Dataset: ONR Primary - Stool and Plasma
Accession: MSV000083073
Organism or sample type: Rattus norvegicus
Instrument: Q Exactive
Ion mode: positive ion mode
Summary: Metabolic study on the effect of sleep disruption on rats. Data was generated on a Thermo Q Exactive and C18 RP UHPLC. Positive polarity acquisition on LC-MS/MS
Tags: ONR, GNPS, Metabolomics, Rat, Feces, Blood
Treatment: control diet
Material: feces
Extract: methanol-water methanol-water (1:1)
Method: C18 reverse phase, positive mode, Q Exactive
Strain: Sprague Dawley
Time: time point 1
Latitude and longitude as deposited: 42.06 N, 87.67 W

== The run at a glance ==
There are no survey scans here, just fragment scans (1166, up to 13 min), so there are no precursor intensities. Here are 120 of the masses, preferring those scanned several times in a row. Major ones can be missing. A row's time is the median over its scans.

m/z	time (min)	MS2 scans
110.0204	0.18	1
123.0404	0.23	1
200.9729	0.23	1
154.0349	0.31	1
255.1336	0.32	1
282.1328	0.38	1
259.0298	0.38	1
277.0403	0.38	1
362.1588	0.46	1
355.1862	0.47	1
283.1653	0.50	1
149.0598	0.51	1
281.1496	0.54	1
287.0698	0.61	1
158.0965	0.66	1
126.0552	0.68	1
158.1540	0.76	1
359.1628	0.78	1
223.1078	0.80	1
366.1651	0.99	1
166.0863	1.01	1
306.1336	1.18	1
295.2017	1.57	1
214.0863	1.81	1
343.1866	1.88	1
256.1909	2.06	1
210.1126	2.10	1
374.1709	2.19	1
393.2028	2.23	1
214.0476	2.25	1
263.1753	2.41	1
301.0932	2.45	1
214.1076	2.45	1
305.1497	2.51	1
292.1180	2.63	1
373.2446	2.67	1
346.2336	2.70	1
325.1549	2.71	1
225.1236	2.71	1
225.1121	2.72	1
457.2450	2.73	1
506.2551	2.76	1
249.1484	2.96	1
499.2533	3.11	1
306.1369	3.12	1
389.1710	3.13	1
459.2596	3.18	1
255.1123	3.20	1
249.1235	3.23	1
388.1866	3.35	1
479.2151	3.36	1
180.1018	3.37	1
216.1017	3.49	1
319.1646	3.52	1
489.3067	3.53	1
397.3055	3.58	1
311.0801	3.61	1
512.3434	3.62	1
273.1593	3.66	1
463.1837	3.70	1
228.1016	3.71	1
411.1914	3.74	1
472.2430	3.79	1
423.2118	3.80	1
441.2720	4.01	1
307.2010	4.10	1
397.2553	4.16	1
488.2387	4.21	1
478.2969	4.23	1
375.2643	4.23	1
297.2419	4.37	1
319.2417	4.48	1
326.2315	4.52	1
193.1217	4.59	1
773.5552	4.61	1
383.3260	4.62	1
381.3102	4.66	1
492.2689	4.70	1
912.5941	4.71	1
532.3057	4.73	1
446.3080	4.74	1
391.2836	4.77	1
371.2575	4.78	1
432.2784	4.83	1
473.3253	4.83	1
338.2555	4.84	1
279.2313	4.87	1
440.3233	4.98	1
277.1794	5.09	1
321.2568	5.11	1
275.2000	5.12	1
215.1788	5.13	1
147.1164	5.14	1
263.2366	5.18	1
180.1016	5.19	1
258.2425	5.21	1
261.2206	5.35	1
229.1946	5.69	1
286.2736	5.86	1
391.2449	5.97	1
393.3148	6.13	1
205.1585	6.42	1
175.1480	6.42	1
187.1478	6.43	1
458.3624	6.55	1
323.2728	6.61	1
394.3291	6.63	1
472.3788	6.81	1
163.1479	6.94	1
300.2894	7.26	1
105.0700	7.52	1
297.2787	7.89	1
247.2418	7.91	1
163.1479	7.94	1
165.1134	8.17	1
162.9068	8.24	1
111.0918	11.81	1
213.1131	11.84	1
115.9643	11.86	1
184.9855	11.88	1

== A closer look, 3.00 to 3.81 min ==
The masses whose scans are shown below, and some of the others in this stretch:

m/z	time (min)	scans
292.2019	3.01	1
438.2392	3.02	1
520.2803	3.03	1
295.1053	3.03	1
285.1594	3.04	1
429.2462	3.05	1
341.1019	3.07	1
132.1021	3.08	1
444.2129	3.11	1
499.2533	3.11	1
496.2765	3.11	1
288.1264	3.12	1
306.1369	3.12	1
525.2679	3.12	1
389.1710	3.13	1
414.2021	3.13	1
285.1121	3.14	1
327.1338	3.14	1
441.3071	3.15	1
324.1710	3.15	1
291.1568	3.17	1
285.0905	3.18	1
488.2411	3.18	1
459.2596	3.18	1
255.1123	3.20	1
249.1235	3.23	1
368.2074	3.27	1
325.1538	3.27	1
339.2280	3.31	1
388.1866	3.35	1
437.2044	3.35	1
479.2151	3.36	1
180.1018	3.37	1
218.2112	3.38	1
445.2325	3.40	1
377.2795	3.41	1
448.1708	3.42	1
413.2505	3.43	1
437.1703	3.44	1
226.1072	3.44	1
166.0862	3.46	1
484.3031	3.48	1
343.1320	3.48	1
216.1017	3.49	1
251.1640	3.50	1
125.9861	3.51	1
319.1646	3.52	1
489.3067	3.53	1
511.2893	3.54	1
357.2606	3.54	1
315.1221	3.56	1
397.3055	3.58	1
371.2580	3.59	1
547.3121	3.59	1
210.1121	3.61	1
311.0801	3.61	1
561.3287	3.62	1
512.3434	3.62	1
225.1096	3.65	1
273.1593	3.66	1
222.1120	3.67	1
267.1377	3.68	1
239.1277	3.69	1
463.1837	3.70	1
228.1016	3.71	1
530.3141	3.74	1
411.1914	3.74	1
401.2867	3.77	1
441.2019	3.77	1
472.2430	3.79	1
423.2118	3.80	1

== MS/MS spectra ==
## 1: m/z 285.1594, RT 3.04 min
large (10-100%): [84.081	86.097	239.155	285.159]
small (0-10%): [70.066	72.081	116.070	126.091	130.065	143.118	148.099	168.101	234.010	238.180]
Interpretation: The ion is C17H21N2O2+. (p = 0.99).
Assigned peaks:
- 70.066 C4H8N+
- 72.081 C4H10N+
- 84.081 C5H10N+
- 86.097 C5H12N+
- 116.070 C5H10NO2+
- 126.091 C7H12NO+
- 130.065 C9H8N+
- 143.118 C7H15N2O+
- 148.099 C9H12N2+•
- 239.155 C16H19N2+ (CH2O2 lost)
- 285.159 precursor
Structure candidates for C17H20N2O2 [M+H]+, most likely first:
- 3-phenyl-2-(3-pyridin-3-ylpropylamino)propanoic acid, O=C(O)C(Cc1ccccc1)NCCCc1cccnc1, p=0.24
- other, p=0.76

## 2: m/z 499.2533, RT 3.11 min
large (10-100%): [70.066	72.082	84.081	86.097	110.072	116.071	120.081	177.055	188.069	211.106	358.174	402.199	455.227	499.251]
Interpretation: Likely formula C24H36N4O6 ([M+Na]+, ion C24H36N4NaO6+). (p = 0.92).
Assigned peaks:
- 70.066 C4H8N+
- 72.082 C4H10N+
- 84.081 C5H10N+
- 86.097 C5H12N+
- 110.072 C5H8N3+
- 116.071 C5H10NO2+
- 120.081 C8H10N+
- 177.055 C10H9O3+
- 188.069 C9H11NNaO2+
- 211.106 C8H16N2NaO3+
- 358.174 C17H25N3NaO4+
- 402.199 C19H29N3NaO5+ (C5H7NO lost)
- 455.227 C22H32N4NaO5+ (C2H4O lost)
- 499.251 precursor
Structure candidates for C24H36N4O6 [M+Na]+, most likely first:
- CCC(C)C(N)C(=O)NC(C(=O)NC(Cc1ccccc1)C(=O)N1CCCC1C(=O)O)C(C)O (in silico), p=0.10
- CCC(C)C(NC(=O)C(N)C(C)O)C(=O)NC(Cc1ccccc1)C(=O)N1CCCC1C(=O)O (in silico), p=0.04
- other, p=0.86

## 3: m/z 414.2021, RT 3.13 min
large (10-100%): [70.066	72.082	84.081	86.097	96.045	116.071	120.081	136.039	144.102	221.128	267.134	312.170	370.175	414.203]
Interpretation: [M+H]+ of C22H27N3O5; a weak lead is Phe-Thr-Phe, CC(O)C(NC(=O)C(N)Cc1ccccc1)C(=O)NC(Cc1ccccc1)C(=O)O or something close to it. This scan alone may not settle the call. (p = 0.51).
Assigned peaks:
- 70.066 C4H8N+
- 72.082 C4H10N+
- 84.081 C5H10N+
- 86.097 C5H12N+
- 96.045 C5H6NO+
- 116.071 C5H10NO2+
- 120.081 C8H10N+
- 136.039 C7H6NO2+
- 144.102 C7H14NO2+
- 221.128 C12H17N2O2+
- 267.134 C13H19N2O4+
- 312.170 C18H22N3O2+
- 414.203 precursor
Structure candidates for C22H27N3O5 [M+H]+, most likely first:
- Phe-Thr-Phe, CC(O)C(NC(=O)C(N)Cc1ccccc1)C(=O)NC(Cc1ccccc1)C(=O)O, p=0.10
- Thr-Phe-Phe, CC(O)C(N)C(=O)NC(Cc1ccccc1)C(=O)NC(Cc1ccccc1)C(=O)O, p=0.03
- other, p=0.87

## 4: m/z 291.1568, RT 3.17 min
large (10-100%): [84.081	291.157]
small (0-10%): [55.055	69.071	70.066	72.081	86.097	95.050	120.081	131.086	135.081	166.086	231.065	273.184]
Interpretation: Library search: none. Formula: undetermined. Low-mass fragments fit 135.081 C9H11O+, 120.081 C8H10N+, 95.050 C6H7O+, 86.097 C5H12N+, 84.081 C5H10N+, 72.081 C4H10N+, 70.066 C4H8N+, 69.071 C5H9+. Possible markers: 120.081 (phenylalanine immonium), 86.097 (leucine or isoleucine immonium), 84.081 (lysine or pipecolate immonium).

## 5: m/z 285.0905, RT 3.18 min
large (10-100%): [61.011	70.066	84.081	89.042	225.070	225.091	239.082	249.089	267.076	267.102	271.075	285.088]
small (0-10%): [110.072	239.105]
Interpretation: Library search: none. Formula: undetermined. Mass differences fit C2H4O2 to 225.070. Low-mass fragments fit 84.081 C5H10N+, 70.066 C4H8N+. Possible markers: 84.081 (lysine or pipecolate immonium).

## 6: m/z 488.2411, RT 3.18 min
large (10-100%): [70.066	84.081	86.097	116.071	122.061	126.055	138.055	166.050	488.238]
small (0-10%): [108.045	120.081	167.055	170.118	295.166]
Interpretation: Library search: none. Tentative formulas, best first: C23H39NO8P+, score 0.26. Low-mass fragments fit 138.055 C7H8NO2+, 126.055 C6H8NO2+, 122.061 C7H8NO+, 120.081 C8H10N+, 116.071 C5H10NO2+, 108.045 C6H6NO+, 86.097 C5H12N+, 84.081 C5H10N+, 70.066 C4H8N+. Possible markers: 86.097 (leucine or isoleucine immonium).

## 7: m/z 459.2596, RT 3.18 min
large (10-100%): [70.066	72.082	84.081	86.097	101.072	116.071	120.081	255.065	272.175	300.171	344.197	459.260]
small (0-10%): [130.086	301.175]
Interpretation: Tentative composition C24H35N4O5+. This spectrum alone may not be enough to confirm it. (p = 0.76).
Assigned peaks:
- 70.066 C4H8N+
- 72.082 C4H10N+
- 84.081 C5H10N+
- 86.097 C5H12N+
- 101.072 C4H9N2O+
- 116.071 C5H10NO2+
- 120.081 C8H10N+
- 130.086 C6H12NO2+
- 255.065 C15H11O4+
- 272.175 C16H22N3O+
- 300.171 C17H22N3O2+
- 344.197 C19H26N3O3+
- 459.260 precursor
Structure candidates for C24H34N4O5 [M+H]+, most likely first:
- CC(C)C(N)C(=O)N1CCCC1C(=O)N1CCCC1C(=O)NC(Cc1ccccc1)C(=O)O (in silico), p=0.16
- other, p=0.84

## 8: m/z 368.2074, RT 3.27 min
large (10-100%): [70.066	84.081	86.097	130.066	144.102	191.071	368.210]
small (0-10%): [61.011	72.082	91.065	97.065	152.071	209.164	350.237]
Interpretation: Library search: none. Tentative formulas, best first: C19H30NO6+, score 0.18. Low-mass fragments fit 152.071 C8H10NO2+, 144.102 C7H14NO2+, 130.066 C9H8N+, 97.065 C6H9O+, 86.097 C5H12N+, 84.081 C5H10N+, 70.066 C4H8N+. Possible markers: 86.097 (leucine or isoleucine immonium), 84.081 (lysine or pipecolate immonium), 70.066 (proline immonium).

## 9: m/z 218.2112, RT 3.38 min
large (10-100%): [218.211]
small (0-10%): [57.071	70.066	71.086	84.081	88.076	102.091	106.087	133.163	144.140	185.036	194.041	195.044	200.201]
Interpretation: Tentatively 2-[2-hydroxyethyl(octyl)amino]ethanol, CCCCCCCCN(CCO)CCO (C12H27NO2, [M+H]+). (p = 0.57).
Assigned peaks:
- 57.071 C4H9+
- 70.066 C4H8N+
- 71.086 C5H11+
- 84.081 C5H10N+
- 88.076 C4H10NO+
- 102.091 C5H12NO+
- 106.087 C4H12NO2+
- 200.201 C12H26NO+ (H2O lost)
- 218.211 precursor
Structure candidates, most likely first:
- 2-[2-hydroxyethyl(octyl)amino]ethanol, CCCCCCCCN(CCO)CCO as [M+H]+, p=0.57
- Dodecanoic acid, CCCCCCCCCCCC(=O)O as [M+NH4]+, p=0.07
- other, p=0.36

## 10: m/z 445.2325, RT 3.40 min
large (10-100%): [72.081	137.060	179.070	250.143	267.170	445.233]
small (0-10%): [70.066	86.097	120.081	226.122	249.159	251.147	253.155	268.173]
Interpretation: Tentatively JBIR-94, COc1cc(CCC(=O)NCCCCNC(=O)CCc2ccc(O)c(OC)c2)ccc1O (C24H32N2O6, [M+H]+). (p = 0.70). Likely class: Phenols.
Assigned peaks:
- 72.081 C4H10N+
- 86.097 C5H12N+
- 137.060 C8H9O2+
- 179.070 C10H11O3+
- 226.122 C15H16NO+
- 250.143 C14H20NO3+
- 267.170 C14H23N2O3+
- 445.233 precursor
Structure candidates for C24H32N2O6 [M+H]+, most likely first:
- JBIR-94, COc1cc(CCC(=O)NCCCCNC(=O)CCc2ccc(O)c(OC)c2)ccc1O, p=0.70
- other, p=0.30

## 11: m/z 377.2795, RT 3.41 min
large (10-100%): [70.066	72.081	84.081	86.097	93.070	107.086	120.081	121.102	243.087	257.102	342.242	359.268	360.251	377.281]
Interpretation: Tentative composition C22H37N2O3+. (p = 0.59).
Assigned peaks:
- 70.066 C4H8N+
- 72.081 C4H10N+
- 84.081 C5H10N+
- 86.097 C5H12N+
- 93.070 C7H9+
- 107.086 C8H11+
- 120.081 C8H10N+
- 121.102 C9H13+
- 342.242 C22H32NO2+ (H2O + NH3 lost)
- 359.268 C22H35N2O2+ (H2O lost)
- 377.281 precursor
Structure candidates for C22H36N2O3 [M+H]+, most likely first:
- CCC=CC=C1C(=O)C=CC1(O)CCCCCCCC(=O)NCCCCN (in silico), p=0.08
- other, p=0.92

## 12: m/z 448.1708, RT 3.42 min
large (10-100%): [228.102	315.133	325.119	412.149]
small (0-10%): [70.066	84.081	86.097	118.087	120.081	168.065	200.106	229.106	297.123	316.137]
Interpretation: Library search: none. Formula: undetermined. Low-mass fragments fit 120.081 C8H10N+, 118.087 C5H12NO2+, 86.097 C5H12N+, 84.081 C5H10N+, 70.066 C4H8N+.

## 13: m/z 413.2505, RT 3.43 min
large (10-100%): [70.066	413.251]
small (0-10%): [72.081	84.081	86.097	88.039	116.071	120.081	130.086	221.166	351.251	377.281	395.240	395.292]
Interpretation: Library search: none. Formula: undetermined. Mass differences fit H2O to 395.240. Low-mass fragments fit 130.086 C6H12NO2+, 120.081 C8H10N+, 116.071 C5H10NO2+, 88.039 C3H6NO2+, 86.097 C5H12N+, 84.081 C5H10N+, 72.081 C4H10N+, 70.066 C4H8N+. Possible markers: 120.081 (phenylalanine immonium), 86.097 (leucine or isoleucine immonium), 84.081 (lysine or pipecolate immonium).

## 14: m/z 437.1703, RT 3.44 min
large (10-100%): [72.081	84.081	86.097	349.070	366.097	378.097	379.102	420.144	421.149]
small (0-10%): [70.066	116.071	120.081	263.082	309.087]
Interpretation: Tentative composition C24H25N2O6+. (p = 0.82).
Assigned peaks:
- 70.066 C4H8N+
- 72.081 C4H10N+
- 84.081 C5H10N+
- 86.097 C5H12N+
- 116.071 C5H10NO2+
- 120.081 C8H10N+
- 263.082 C16H11N2O2+
- 309.087 C17H13N2O4+
- 349.070 C20H13O6+ (C4H12N2 lost)
- 366.097 C20H16NO6+ (C4H9N lost)
- 378.097 C21H16NO6+ (C3H9N lost)
- 420.144 C24H22NO6+ (NH3 lost)

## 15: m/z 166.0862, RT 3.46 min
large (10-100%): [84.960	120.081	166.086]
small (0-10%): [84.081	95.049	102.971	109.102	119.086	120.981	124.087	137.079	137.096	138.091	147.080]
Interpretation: Likely formula C9H11NO2 ([M+H]+, ion C9H12NO2+). (p = 0.78).
Assigned peaks:
- 84.081 C5H10N+ (C4H2O2 lost)
- 95.049 C6H7O+ (C3H5NO lost)
- 120.081 C8H10N+ (CH2O2 lost)
- 138.091 C8H12NO+ (CO lost)
- 166.086 precursor
Structure candidates for C9H11NO2 [M+H]+, most likely first:
- Phenylalanine, NC(Cc1ccccc1)C(=O)O, p=0.16
- other, p=0.84

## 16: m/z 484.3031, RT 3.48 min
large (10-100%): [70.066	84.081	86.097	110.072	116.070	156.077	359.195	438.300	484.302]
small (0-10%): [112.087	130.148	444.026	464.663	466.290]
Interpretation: Tentative composition C24H42N3O7+. This scan alone may not settle the call. (p = 0.74).
Assigned peaks:
- 70.066 C4H8N+
- 84.081 C5H10N+
- 86.097 C5H12N+
- 110.072 C5H8N3+
- 112.087 C5H10N3+
- 116.070 C5H10NO2+
- 156.077 C6H10N3O2+
- 359.195 C17H29NO7+•
- 466.290 C24H40N3O6+ (H2O lost)
- 484.302 precursor

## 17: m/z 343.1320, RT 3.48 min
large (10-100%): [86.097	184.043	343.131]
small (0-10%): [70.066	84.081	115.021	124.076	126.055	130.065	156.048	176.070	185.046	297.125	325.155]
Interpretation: Tentative composition C15H23N2O5S+. (p = 0.66).
Assigned peaks:
- 70.066 C4H8N+
- 84.081 C5H10N+
- 86.097 C5H12N+
- 115.021 C5H7OS+
- 124.076 C7H10NO+
- 126.055 C6H8NO2+
- 130.065 C9H8N+
- 176.070 C10H10NO2+
- 184.043 C8H10NO2S+
- 343.131 precursor

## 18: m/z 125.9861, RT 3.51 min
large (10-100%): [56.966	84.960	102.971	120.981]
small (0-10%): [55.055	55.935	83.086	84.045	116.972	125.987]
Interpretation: Likely calcium adduct ion: CaC3H4NO2+. (p = 0.65)

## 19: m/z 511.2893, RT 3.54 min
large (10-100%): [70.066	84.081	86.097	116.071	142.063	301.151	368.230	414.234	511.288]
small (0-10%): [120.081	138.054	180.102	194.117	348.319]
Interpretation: Likely formula C26H40N4O5 ([M+Na]+, ion C26H40N4NaO5+). (p = 0.80). Likely class: Polypeptides.
Assigned peaks:
- 70.066 C4H8N+
- 84.081 C5H10N+
- 86.097 C5H12N+
- 116.071 C5H10NO2+
- 120.081 C8H10N+
- 142.063 C8H9NNa+
- 180.102 C10H14NO2+
- 194.117 C11H16NO2+
- 301.151 C12H21N4O5+
- 511.288 precursor

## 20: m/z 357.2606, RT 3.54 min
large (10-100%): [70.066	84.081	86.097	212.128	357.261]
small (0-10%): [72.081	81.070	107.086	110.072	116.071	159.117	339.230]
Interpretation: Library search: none. Tentative formulas, best first: C16H33N6O3+, score 0.27. Low-mass fragments fit 159.117 C12H15+, 116.071 C5H10NO2+, 110.072 C5H8N3+, 107.086 C8H11+, 86.097 C5H12N+, 84.081 C5H10N+, 81.070 C6H9+, 72.081 C4H10N+, 70.066 C4H8N+. Possible markers: 110.072 (histidine immonium), 86.097 (leucine or isoleucine immonium), 84.081 (lysine or pipecolate immonium).

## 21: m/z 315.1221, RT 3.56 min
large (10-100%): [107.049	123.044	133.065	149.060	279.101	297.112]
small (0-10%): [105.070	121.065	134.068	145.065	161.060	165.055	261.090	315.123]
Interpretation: Likely formula C18H18O5 ([M+H]+, ion C18H19O5+). (p = 0.99).
Assigned peaks:
- 105.070 C8H9+
- 107.049 C7H7O+
- 121.065 C8H9O+
- 123.044 C7H7O2+
- 133.065 C9H9O+
- 145.065 C10H9O+
- 149.060 C9H9O2+
- 161.060 C10H9O2+
- 165.055 C9H9O3+
- 261.090 C18H13O2+ (3 H2O lost)
- 279.101 C18H15O3+ (2 H2O lost)
- 297.112 C18H17O4+ (H2O lost)
- 315.123 precursor
Structure candidates for C18H18O5 [M+H]+, most likely first:
- 5-Hydroxyenterolactone, O=C1OCC(Cc2cccc(O)c2)C1Cc1cc(O)cc(O)c1, p=0.26
- 4'-Hydroxyenterolactone, O=C1OCC(Cc2ccc(O)c(O)c2)C1Cc1cccc(O)c1, p=0.10
- 4-Hydroxyenterolactone, O=C1OCC(Cc2cccc(O)c2)C1Cc1ccc(O)c(O)c1, p=0.08
- 6'-Hydroxyenterolactone, O=C1OCC(Cc2cc(O)ccc2O)C1Cc1cccc(O)c1, p=0.04
- 6-Hydroxyenterolactone, O=C1OCC(Cc2cccc(O)c2)C1Cc1cc(O)ccc1O, p=0.04
- other, p=0.48

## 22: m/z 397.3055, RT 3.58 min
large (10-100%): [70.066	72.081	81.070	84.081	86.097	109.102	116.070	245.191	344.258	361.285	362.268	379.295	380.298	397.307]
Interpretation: Likely formula C22H40N2O4 ([M+H]+, ion C22H41N2O4+). (p = 0.92).
Assigned peaks:
- 70.066 C4H8N+
- 72.081 C4H10N+
- 81.070 C6H9+
- 84.081 C5H10N+
- 86.097 C5H12N+
- 109.102 C8H13+
- 116.070 C5H10NO2+
- 344.258 C22H34NO2+ (2 H2O + NH3 lost)
- 361.285 C22H37N2O2+ (2 H2O lost)
- 362.268 C22H36NO3+ (H2O + NH3 lost)
- 397.307 precursor

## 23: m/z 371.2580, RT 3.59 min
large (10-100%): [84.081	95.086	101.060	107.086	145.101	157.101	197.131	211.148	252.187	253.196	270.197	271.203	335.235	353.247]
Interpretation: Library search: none. Formula: undetermined. Low-mass fragments fit 157.101 C12H13+, 145.101 C11H13+, 107.086 C8H11+, 101.060 C5H9O2+, 95.086 C7H11+, 84.081 C5H10N+. Possible markers: 84.081 (lysine or pipecolate immonium).

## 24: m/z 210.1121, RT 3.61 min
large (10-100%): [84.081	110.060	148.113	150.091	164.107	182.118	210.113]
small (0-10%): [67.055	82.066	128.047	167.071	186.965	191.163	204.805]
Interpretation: Tentatively 1-(pent-4-ynoylamino)cyclopentane-1-carboxylic acid, C#CCCC(=O)NC1(C(=O)O)CCCC1 (C11H15NO3, [M+H]+). (p = 0.58).
Assigned peaks:
- 67.055 C5H7+
- 82.066 C5H8N+
- 84.081 C5H10N+
- 110.060 C6H8NO+
- 148.113 C10H14N+ (CH2O3 lost)
- 150.091 C9H12NO+ (C2H4O2 lost)
- 164.107 C10H14NO+ (CH2O2 lost)
- 167.071 C9H11O3+ (C2H5N lost)
- 182.118 C10H16NO2+ (CO lost)
- 210.113 precursor
Structure candidates for C11H15NO3 [M+H]+, most likely first:
- 1-(pent-4-ynoylamino)cyclopentane-1-carboxylic acid, C#CCCC(=O)NC1(C(=O)O)CCCC1, p=0.58
- 1-pent-4-ynoylpiperidine-2-carboxylic acid, C#CCCC(=O)N1CCCCC1C(=O)O, p=0.06
- C#CCCCC(=O)N1CCCC1C(=O)O (in silico), p=0.03
- other, p=0.33

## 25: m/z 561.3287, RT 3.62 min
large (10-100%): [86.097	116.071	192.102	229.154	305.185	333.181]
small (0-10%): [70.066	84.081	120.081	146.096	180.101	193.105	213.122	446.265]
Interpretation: Tentative composition C29H45N4O7+. (p = 0.62).
Assigned peaks:
- 70.066 C4H8N+
- 84.081 C5H10N+
- 86.097 C5H12N+
- 116.071 C5H10NO2+
- 120.081 C8H10N+
- 146.096 C10H12N+
- 192.102 C11H14NO2+
- 229.154 C11H21N2O3+
- 333.181 C18H25N2O4+
- 446.265 C24H36N3O5+

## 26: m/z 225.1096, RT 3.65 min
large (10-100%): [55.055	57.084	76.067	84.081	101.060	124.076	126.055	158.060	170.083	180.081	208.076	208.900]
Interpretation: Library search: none. Formula: undetermined. Low-mass fragments fit 101.060 C5H9O2+.

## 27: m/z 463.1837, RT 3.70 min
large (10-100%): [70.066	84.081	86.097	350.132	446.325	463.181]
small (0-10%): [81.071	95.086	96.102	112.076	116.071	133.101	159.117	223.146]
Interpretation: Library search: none. Formula: undetermined. Low-mass fragments fit 159.117 C12H15+, 133.101 C10H13+, 116.071 C5H10NO2+, 112.076 C6H10NO+, 95.086 C7H11+, 86.097 C5H12N+, 84.081 C5H10N+. Possible markers: 86.097 (leucine or isoleucine immonium), 84.081 (lysine or pipecolate immonium).

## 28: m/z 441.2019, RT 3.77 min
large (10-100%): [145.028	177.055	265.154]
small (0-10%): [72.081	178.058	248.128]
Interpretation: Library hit: Diferuloyl putrescine; C24H28N2O6; [M+H]+; COc1cc(C=CC(=O)NCCCCNC(=O)C=Cc2ccc(O)c(OC)c2)ccc1O.
Assigned peaks:
- 145.028 C9H5O2+
- 177.055 C10H9O3+ feruloyl acylium
- 248.128 C14H18NO3+ from *CCCCNC(=O)C=Cc1ccc(O)c(OC)c1
- 265.154 C14H21N2O3+ from *NCCCCNC(=O)C=Cc1ccc(O)c(OC)c1

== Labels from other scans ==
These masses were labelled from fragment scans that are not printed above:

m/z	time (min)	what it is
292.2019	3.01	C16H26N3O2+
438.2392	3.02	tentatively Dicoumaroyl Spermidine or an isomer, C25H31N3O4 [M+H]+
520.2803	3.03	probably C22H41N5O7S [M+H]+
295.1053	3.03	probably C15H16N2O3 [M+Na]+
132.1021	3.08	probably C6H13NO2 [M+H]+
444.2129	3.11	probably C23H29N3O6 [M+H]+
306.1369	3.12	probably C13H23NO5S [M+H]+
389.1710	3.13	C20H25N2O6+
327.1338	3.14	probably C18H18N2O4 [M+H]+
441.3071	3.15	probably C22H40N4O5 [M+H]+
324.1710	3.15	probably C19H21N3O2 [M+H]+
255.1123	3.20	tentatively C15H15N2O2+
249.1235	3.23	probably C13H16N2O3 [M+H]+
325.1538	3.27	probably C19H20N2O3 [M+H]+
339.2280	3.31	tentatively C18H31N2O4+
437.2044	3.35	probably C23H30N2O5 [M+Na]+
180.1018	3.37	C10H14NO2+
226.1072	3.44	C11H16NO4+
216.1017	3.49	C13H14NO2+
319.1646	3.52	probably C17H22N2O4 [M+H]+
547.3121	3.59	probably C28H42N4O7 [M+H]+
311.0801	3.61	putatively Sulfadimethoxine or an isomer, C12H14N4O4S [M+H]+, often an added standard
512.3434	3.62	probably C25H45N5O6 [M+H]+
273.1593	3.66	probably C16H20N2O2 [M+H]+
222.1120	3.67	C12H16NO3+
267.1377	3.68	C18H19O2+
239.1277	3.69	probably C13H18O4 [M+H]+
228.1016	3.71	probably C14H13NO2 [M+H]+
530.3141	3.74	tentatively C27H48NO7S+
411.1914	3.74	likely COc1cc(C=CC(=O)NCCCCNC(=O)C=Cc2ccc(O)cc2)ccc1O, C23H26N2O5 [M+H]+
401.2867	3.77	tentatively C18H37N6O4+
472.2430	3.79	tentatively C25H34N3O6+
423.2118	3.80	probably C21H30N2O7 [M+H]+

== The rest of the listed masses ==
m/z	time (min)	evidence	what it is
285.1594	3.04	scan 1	C17H21N2O2+
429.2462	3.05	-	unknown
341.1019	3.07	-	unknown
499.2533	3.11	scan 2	probably C24H36N4O6 [M+Na]+
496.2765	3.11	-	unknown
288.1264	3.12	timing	probably [M+H-H2O]+ of the molecule that gives 306.1369 (C13H23NO5S)
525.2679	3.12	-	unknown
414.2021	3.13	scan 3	tentatively Phe-Thr-Phe or an isomer, C22H27N3O5 [M+H]+
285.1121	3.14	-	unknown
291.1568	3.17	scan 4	unknown
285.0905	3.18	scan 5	unknown
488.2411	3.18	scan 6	unknown
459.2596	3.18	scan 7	tentatively C24H35N4O5+
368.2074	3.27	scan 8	unknown
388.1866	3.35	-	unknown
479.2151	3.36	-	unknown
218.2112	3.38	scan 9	tentatively 2-[2-hydroxyethyl(octyl)amino]ethanol, C12H27NO2 [M+H]+, usually a lab contaminant
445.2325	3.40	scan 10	tentatively JBIR-94, C24H32N2O6 [M+H]+
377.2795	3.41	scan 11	tentatively C22H37N2O3+
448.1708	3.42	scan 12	unknown
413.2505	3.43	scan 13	unknown
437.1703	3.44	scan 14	tentatively C24H25N2O6+
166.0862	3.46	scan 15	probably C9H11NO2 [M+H]+
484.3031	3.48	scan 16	tentatively C24H42N3O7+
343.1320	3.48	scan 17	tentatively C15H23N2O5S+
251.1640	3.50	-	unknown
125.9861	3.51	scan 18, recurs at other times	probably a calcium adduct ion (perhaps background, or a peak's tail)
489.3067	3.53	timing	probably [M+H]+ of the molecule that gives 511.2893 (C26H40N4O5)
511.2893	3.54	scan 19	probably C26H40N4O5 [M+Na]+
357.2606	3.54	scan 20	unknown
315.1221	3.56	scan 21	probably C18H18O5 [M+H]+
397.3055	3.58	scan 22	probably C22H40N2O4 [M+H]+
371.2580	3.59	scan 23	unknown
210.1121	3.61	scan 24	tentatively 1-(pent-4-ynoylamino)cyclopentane-1-carboxylic acid, C11H15NO3 [M+H]+
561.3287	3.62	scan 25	tentatively C29H45N4O7+
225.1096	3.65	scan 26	unknown
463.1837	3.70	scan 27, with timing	probably [M+Na]+ of the molecule that gives 441.2019 (putatively Diferuloyl putrescine)
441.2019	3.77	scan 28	putatively Diferuloyl putrescine, C24H28N2O6 [M+H]+

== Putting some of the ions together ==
- At 3.12 min, 2 masses probably come from one molecule, C13H23NO5S: 306.1369 [M+H]+ and 288.1264 [M+H-H2O]+.
- At 3.54 min, 2 masses probably come from one molecule, C26H40N4O5: 511.2893 [M+Na]+ and 489.3067 [M+H]+.
- At 3.77 min, 2 masses probably come from one molecule, putatively Diferuloyl putrescine (C24H28N2O6): 441.2019 [M+H]+ and 463.1837 [M+Na]+.